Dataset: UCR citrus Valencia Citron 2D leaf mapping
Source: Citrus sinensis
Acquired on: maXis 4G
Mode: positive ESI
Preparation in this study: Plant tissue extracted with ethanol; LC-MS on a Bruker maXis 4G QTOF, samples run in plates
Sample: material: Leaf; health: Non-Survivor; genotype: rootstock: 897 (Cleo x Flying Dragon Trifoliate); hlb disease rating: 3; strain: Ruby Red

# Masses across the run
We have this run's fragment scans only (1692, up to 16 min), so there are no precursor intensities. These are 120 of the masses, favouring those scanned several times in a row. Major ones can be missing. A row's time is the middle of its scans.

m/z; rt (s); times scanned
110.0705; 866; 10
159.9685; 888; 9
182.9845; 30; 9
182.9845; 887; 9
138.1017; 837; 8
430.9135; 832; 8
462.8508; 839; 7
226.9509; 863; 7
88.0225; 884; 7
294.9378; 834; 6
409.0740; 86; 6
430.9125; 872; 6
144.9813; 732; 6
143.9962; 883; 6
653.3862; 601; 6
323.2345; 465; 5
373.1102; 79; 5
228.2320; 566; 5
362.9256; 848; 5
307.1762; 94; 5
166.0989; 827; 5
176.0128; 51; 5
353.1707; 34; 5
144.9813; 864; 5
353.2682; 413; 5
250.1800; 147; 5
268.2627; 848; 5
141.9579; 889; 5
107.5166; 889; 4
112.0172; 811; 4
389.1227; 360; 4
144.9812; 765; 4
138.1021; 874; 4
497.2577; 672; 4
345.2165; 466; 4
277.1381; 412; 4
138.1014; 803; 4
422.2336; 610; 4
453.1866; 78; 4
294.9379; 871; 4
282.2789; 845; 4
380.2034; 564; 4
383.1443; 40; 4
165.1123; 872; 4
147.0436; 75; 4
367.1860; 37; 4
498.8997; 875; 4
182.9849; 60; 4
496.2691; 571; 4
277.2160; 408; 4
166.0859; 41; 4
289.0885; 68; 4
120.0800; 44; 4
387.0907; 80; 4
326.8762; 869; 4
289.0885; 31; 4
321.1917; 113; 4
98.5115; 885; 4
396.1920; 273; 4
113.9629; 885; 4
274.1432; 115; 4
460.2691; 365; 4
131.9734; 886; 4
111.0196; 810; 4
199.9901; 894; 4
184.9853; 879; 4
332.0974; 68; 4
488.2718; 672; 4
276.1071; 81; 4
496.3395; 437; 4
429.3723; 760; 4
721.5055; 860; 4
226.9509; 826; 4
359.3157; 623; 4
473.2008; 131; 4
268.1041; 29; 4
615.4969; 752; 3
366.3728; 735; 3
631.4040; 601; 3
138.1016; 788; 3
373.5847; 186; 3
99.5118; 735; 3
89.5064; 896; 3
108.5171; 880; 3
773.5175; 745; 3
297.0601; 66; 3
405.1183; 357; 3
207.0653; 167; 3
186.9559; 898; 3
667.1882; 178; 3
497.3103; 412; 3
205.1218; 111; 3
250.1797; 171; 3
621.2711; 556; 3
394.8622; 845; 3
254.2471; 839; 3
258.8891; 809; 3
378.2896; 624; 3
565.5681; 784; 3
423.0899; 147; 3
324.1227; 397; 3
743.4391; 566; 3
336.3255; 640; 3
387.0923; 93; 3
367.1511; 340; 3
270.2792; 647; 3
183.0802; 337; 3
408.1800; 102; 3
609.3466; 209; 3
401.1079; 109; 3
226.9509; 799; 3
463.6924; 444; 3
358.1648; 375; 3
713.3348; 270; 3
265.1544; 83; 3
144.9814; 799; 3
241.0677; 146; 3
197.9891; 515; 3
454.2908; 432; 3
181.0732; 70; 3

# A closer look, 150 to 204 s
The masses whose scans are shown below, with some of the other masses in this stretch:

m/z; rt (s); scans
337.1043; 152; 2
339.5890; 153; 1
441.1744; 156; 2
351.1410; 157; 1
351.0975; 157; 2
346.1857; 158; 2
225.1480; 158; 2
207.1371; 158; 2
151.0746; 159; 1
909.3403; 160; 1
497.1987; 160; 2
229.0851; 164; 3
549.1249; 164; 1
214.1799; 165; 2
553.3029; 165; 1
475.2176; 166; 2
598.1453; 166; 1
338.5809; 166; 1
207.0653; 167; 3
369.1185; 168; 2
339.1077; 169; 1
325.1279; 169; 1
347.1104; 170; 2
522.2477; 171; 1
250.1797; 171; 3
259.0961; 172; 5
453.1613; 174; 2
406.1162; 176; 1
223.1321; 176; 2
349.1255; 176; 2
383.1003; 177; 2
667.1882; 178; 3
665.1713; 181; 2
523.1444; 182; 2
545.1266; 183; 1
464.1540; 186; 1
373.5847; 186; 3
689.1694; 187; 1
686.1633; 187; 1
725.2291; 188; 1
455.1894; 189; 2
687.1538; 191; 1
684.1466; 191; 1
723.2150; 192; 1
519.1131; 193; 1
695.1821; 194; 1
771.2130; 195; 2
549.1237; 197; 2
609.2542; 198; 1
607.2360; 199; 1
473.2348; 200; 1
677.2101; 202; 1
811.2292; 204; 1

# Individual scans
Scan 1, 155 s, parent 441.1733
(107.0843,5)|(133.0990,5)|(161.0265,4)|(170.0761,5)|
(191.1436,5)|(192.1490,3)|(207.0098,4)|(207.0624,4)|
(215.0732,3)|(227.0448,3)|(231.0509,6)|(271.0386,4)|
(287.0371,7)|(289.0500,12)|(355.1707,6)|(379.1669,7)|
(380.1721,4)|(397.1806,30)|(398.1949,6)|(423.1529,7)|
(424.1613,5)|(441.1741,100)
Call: Ion formula probably C19H30NaO10+.
Peak assignments: m/z 441.1741 C19H30NaO10+ (precursor); m/z 397.1806 C18H30NaO8+ loss of CO2; m/z 355.1707 C16H28NaO7+ loss of C3H2O3; m/z 289.0500 C9H14NaO9+; m/z 231.0509 C9H11O7+; m/z 207.0624 C9H12NaO4+; m/z 207.0098 C4H8NaO8+; m/z 191.1436 C13H19O+

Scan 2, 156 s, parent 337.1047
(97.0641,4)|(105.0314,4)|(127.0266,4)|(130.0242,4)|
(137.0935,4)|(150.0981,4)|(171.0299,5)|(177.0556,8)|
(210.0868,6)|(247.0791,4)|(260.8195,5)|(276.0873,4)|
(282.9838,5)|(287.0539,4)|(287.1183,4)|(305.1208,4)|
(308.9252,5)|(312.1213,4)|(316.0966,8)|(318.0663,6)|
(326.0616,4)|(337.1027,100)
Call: Ion formula probably C18H18NaO5+. A better scan would help confirm this.

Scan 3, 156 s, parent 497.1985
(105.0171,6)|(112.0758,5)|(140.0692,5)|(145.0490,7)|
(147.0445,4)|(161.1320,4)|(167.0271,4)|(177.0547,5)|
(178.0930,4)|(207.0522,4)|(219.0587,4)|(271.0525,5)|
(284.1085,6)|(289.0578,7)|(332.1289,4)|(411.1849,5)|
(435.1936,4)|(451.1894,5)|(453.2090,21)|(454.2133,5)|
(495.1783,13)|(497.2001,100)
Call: Precursor loses CO2 to 453.2090, CH2O2 to 451.1894. By mass alone: 105.0171 C3H5O4+. No formula scored well. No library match.

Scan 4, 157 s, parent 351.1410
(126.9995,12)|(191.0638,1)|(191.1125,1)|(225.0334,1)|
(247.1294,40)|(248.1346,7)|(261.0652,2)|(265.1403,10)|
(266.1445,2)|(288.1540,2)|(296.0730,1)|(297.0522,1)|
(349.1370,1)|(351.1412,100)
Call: Likely formula C16H24O7 ([M+Na]+, ion C16H24NaO7+).
Peak assignments: m/z 265.1403 C13H22NaO4+ loss of C3H2O3; m/z 247.1294 C13H20NaO3+; m/z 126.9995 C3H4NaO4+

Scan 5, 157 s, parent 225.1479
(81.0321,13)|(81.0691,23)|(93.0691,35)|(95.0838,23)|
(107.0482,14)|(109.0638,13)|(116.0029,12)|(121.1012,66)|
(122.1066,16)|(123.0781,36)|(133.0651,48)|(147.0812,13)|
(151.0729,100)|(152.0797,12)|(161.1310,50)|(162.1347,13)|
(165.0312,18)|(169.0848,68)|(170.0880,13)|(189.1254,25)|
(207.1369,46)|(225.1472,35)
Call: Ion formula C13H21O3+; adduct and structure open.
Peak assignments: m/z 225.1472 C13H21O3+ (precursor); m/z 207.1369 C13H19O2+ loss of H2O; m/z 189.1254 C13H17O+ loss of 2 H2O; m/z 169.0848 C9H13O3+ loss of C4H8; m/z 161.1310 C12H17+ loss of CH2O2 + H2O; m/z 147.0812 C10H11O+; m/z 121.1012 C9H13+; m/z 109.0638 C7H9O+; m/z 107.0482 C7H7O+; m/z 93.0691 C7H9+; m/z 81.0691 C6H9+; m/z 81.0321 C5H5O+

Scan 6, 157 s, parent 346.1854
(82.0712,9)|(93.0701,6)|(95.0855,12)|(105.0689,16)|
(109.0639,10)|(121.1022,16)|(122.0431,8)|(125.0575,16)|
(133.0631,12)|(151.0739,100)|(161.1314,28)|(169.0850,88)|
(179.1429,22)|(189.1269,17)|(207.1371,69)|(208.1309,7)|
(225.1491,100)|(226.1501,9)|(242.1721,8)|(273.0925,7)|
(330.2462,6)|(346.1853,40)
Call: Elutes with scan 4, and together they fit one molecule, C16H24O7, as [M+Na]+ there and [M+NH4]+ here. The ion is then C16H28NO7+.
Peak assignments: m/z 346.1853 C16H28NO7+ (precursor); m/z 225.1491 C13H21O3+; m/z 207.1371 C13H19O2+; m/z 189.1269 C13H17O+; m/z 179.1429 C12H19O+; m/z 169.0850 C9H13O3+; m/z 161.1314 C12H17+; m/z 151.0739 C9H11O2+; m/z 121.1022 C9H13+; m/z 109.0639 C7H9O+; m/z 105.0689 C8H9+; m/z 95.0855 C7H11+; m/z 93.0701 C7H9+

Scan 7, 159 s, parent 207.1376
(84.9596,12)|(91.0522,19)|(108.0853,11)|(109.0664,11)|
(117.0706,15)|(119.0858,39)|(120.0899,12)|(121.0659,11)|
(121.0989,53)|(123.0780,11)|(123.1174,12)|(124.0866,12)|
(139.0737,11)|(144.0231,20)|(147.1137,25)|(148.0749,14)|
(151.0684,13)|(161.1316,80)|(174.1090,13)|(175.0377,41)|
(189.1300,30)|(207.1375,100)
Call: Ion formula C13H19O2+; adduct and structure open.

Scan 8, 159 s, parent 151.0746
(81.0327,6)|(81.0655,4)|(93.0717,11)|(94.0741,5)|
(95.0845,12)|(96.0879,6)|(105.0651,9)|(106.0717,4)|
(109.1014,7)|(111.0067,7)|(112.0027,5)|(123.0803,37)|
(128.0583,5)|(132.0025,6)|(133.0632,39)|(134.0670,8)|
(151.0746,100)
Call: Likely formula C9H10O2 ([M+H]+, ion C9H11O2+).
Peak assignments: m/z 151.0746 C9H11O2+ (precursor); m/z 133.0632 C9H9O+ loss of H2O; m/z 123.0803 C8H11O+ loss of CO; m/z 95.0845 C7H11+ loss of C2O2; m/z 81.0327 C5H5O+ loss of C4H6O
Chance of each structure for C9H10O2 [M+H]+: spiro[4.4]non-2-ene-1,4-dione, O=C1C=CC(=O)C12CCCC2, p=0.06; 5-ethenylcyclohept-3-ene-1,2-dione, C=CC1C=CC(=O)C(=O)CC1, p=0.06; 5-ethenyl-5-methyl-4-oxocyclopentene-1-carbaldehyde, C=CC1(C)C(=O)CC=C1C=O, p=0.06; not listed, p=0.82

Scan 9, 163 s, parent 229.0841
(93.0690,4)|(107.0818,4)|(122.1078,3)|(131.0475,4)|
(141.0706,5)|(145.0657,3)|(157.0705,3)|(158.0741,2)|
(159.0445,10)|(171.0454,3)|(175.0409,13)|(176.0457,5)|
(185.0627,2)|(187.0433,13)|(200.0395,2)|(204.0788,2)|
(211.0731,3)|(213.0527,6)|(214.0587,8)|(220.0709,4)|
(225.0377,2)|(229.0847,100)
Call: Ion formula C14H13O3+; adduct and structure open. A better scan would help confirm this.

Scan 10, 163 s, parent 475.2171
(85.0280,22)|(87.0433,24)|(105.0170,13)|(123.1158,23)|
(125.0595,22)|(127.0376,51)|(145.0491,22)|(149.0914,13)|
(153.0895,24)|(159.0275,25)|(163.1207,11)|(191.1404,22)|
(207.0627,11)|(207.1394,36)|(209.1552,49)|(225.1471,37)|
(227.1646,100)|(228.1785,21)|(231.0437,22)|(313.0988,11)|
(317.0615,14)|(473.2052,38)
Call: Likely formula C22H34O11 ([M+H]+, ion C22H35O11+).
Peak assignments: m/z 227.1646 C13H23O3+; m/z 225.1471 C13H21O3+; m/z 209.1552 C13H21O2+; m/z 207.1394 C13H19O2+; m/z 159.0275 C6H7O5+; m/z 153.0895 C9H13O2+; m/z 145.0491 C6H9O4+; m/z 127.0376 C6H7O3+; m/z 125.0595 C7H9O2+; m/z 123.1158 C9H15+; m/z 105.0170 C3H5O4+; m/z 87.0433 C4H7O2+; m/z 85.0280 C4H5O2+

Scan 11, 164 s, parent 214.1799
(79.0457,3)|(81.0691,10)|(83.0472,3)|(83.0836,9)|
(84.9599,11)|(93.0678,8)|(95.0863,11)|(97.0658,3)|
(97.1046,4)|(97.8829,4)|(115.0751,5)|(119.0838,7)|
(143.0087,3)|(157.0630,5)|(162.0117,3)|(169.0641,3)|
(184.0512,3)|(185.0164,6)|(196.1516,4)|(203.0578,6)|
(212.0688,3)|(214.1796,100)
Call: Ion formula probably C12H24NO2+.

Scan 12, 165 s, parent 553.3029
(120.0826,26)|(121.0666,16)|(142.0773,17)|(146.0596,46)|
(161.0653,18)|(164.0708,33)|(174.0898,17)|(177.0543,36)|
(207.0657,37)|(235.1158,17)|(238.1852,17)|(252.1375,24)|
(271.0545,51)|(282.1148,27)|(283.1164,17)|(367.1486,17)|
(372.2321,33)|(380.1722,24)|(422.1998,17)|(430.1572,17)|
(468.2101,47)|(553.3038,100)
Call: Likely formula C30H40N4O6 ([M+H]+, ion C30H41N4O6+). A better scan would help confirm this.
Peak assignments: m/z 553.3038 C30H41N4O6+ (precursor); m/z 468.2101 C25H30N3O6+ loss of C5H11N; m/z 372.2321 C26H30NO+; m/z 252.1375 C17H18NO+; m/z 177.0543 C10H9O3+; m/z 164.0708 C9H10NO2+; m/z 161.0653 C4H9N4O3+; m/z 146.0596 C9H8NO+

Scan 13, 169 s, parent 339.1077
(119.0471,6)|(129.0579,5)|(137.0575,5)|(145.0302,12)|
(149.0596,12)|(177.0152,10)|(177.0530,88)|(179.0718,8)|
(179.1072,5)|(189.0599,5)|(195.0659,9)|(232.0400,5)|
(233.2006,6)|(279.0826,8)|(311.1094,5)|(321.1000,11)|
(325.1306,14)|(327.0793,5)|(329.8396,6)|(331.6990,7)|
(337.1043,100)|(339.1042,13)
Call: Ion formula C16H19O8+; adduct and structure open. A better scan would help confirm this.

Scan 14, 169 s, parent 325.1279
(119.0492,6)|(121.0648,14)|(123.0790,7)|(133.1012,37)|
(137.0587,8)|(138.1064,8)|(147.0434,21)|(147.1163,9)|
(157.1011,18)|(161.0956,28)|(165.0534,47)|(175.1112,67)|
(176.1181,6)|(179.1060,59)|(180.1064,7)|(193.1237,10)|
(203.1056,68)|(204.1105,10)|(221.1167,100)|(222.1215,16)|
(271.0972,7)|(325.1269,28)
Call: Likely formula C16H20O7 ([M+H]+, ion C16H21O7+).
Peak assignments: m/z 325.1269 C16H21O7+ (precursor); m/z 271.0972 C16H15O4+ loss of 3 H2O; m/z 221.1167 C13H17O3+; m/z 203.1056 C13H15O2+; m/z 193.1237 C12H17O2+; m/z 179.1060 C11H15O2+; m/z 175.1112 C12H15O+; m/z 165.0534 C9H9O3+; m/z 161.0956 C11H13O+; m/z 157.1011 C12H13+; m/z 147.1163 C11H15+; m/z 147.0434 C9H7O2+; m/z 137.0587 C8H9O2+; m/z 133.1012 C10H13+; m/z 123.0790 C8H11O+; m/z 121.0648 C8H9O+; m/z 119.0492 C8H7O+

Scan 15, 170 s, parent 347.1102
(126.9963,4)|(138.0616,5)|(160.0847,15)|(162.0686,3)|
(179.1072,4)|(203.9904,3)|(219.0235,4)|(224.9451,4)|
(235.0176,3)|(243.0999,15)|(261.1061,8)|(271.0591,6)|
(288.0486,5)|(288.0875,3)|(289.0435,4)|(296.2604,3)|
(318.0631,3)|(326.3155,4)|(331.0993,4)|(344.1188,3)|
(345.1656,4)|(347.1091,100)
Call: Comes out with scan 14, and the two masses fit one molecule, C16H20O7, as [M+H]+ there and [M+Na]+ here. That would make the ion C16H20NaO7+.

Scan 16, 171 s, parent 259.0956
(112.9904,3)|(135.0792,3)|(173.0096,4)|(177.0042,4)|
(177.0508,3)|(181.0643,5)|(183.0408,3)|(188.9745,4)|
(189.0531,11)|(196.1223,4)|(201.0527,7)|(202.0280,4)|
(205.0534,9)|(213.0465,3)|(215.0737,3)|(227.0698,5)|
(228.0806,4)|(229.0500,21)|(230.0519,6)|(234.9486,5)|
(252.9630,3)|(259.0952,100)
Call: Ion formula probably C15H15O4+.

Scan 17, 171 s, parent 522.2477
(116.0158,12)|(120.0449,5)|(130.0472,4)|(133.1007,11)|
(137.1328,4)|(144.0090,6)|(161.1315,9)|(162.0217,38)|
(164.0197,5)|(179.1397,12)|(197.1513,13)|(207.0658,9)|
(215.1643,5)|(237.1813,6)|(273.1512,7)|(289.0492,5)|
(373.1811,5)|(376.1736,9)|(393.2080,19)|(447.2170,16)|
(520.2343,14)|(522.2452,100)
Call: Precursor loses C2H5NO2 to 447.2170, C5H7NO3 to 393.2080. By mass alone: 137.1328 C10H17+. Candidate ion formulas, none certain: C25H41NNaO7S+ 0.10. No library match.

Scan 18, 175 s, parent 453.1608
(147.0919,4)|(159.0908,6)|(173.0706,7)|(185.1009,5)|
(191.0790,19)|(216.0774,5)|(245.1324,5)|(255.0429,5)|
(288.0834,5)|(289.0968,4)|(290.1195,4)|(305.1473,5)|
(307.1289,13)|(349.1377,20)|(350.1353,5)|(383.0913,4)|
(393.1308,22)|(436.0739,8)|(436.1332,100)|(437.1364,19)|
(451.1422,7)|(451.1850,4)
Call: Precursor loses NH3 to 436.1332. Candidate ion formulas, none certain: C23H25N4O4S+ 0.18; C21H24F3N4O2S+ 0.15; C20H23F2N4O6+ 0.14. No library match.

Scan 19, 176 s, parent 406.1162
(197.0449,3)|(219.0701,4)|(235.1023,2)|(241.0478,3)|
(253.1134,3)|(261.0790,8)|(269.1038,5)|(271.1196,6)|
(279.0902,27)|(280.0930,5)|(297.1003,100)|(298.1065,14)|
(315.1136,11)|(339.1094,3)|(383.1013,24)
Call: Candidate ion formulas, none certain: C16H24NO9S+ 0.45. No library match.

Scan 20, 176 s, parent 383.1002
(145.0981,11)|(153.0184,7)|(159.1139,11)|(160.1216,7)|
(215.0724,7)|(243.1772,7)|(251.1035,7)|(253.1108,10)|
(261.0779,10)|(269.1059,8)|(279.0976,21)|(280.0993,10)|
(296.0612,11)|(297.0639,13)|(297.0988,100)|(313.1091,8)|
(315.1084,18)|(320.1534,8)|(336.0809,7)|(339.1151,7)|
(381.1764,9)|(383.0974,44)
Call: Precursor loses C3H2O3 to 297.0988. No formula scored well. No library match.

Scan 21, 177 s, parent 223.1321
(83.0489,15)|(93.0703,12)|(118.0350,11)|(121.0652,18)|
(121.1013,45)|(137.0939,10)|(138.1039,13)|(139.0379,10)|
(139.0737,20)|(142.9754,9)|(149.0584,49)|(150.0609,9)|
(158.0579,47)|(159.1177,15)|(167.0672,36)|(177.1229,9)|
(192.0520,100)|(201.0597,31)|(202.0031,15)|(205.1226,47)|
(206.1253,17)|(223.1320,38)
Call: Ion formula probably C13H19O3+.

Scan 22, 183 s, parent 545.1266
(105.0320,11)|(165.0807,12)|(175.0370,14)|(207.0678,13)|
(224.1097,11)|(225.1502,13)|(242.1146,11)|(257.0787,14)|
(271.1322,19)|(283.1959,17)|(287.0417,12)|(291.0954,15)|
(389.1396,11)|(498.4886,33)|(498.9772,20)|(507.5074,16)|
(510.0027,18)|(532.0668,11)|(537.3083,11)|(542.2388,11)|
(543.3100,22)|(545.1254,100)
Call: Ion formula C24H26NaO13+; adduct and structure open. Another ion of the same compound would help confirm this.

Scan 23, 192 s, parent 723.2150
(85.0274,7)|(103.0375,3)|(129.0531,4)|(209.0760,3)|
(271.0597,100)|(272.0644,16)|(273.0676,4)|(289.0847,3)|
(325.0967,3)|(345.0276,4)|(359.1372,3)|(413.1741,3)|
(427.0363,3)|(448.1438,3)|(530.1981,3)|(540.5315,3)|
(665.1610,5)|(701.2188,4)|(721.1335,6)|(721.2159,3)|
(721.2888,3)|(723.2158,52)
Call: Likely formula C33H38O18 ([M+H]+, ion C33H39O18+). A better scan would help confirm this.
Peak assignments: m/z 723.2158 C33H39O18+ (precursor); m/z 271.0597 C15H11O5+; m/z 85.0274 C4H5O2+

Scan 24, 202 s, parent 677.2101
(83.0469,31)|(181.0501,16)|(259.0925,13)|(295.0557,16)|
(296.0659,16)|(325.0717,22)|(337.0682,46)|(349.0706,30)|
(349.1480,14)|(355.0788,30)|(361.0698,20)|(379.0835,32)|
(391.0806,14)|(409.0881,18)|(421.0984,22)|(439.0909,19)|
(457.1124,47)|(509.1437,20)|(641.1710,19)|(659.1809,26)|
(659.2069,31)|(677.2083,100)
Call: Ion formula probably C32H37O16+.
Peak assignments: m/z 677.2083 C32H37O16+ (precursor); m/z 509.1437 C27H25O10+; m/z 457.1124 C23H21O10+; m/z 421.0984 C16H21O13+; m/z 409.0881 C22H17O8+; m/z 391.0806 C22H15O7+; m/z 361.0698 C21H13O6+; m/z 355.0788 C19H15O7+; m/z 349.1480 C15H25O9+; m/z 349.0706 C20H13O6+; m/z 337.0682 C19H13O6+; m/z 325.0717 C18H13O6+; m/z 181.0501 C9H9O4+

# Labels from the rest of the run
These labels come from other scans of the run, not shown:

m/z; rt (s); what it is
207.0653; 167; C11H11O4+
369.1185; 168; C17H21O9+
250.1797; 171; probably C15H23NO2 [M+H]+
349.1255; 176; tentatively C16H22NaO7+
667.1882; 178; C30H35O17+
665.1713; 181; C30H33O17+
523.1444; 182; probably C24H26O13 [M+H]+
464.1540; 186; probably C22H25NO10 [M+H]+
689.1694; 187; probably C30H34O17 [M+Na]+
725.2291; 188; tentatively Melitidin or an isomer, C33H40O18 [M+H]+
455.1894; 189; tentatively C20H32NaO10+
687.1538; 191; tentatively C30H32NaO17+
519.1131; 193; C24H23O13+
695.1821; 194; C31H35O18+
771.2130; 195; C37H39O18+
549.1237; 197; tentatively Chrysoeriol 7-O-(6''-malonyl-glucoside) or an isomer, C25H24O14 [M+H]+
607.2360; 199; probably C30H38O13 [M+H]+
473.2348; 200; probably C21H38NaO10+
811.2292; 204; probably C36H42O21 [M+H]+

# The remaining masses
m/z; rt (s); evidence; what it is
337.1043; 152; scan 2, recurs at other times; tentatively C18H18NaO5+ (perhaps background, or a peak's tail)
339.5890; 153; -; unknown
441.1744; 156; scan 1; tentatively C19H30NaO10+
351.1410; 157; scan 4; probably C16H24O7 [M+Na]+
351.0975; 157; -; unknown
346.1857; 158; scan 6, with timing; probably [M+NH4]+ of the molecule that gives 351.1410 (C16H24O7)
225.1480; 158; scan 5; C13H21O3+
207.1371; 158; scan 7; probably C13H19O2+
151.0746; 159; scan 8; probably C9H10O2 [M+H]+
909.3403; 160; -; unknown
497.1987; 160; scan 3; unknown
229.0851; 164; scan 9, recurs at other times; probably C14H13O3+ (perhaps background, or a peak's tail)
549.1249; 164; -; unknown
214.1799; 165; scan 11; tentatively C12H24NO2+
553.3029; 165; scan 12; probably C30H40N4O6 [M+H]+
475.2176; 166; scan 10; probably C22H34O11 [M+H]+
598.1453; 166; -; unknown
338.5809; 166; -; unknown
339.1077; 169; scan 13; probably C16H19O8+
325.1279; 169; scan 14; probably C16H20O7 [M+H]+
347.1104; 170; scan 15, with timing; probably [M+Na]+ of the molecule that gives 325.1279 (C16H20O7)
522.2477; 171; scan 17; unknown
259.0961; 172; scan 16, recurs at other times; tentatively C15H15O4+ (perhaps background, or a peak's tail)
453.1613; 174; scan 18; unknown
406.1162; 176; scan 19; unknown
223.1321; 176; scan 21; tentatively C13H19O3+
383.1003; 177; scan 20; unknown
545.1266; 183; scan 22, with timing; probably [M+Na]+ of the molecule that gives 523.1444 (C24H26O13)
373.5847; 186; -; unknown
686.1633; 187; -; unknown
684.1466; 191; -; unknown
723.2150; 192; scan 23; probably C33H38O18 [M+H]+
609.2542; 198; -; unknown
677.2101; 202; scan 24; tentatively C32H37O16+

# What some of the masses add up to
- At 157 s, 2 masses probably come from one molecule, C16H24O7: 351.1410 [M+Na]+ and 346.1857 [M+NH4]+.
- At 169 s, 2 masses probably come from one molecule, C16H20O7: 325.1279 [M+H]+ and 347.1104 [M+Na]+.
- At 182 s, 2 masses probably come from one molecule, C24H26O13: 523.1444 [M+H]+ and 545.1266 [M+Na]+.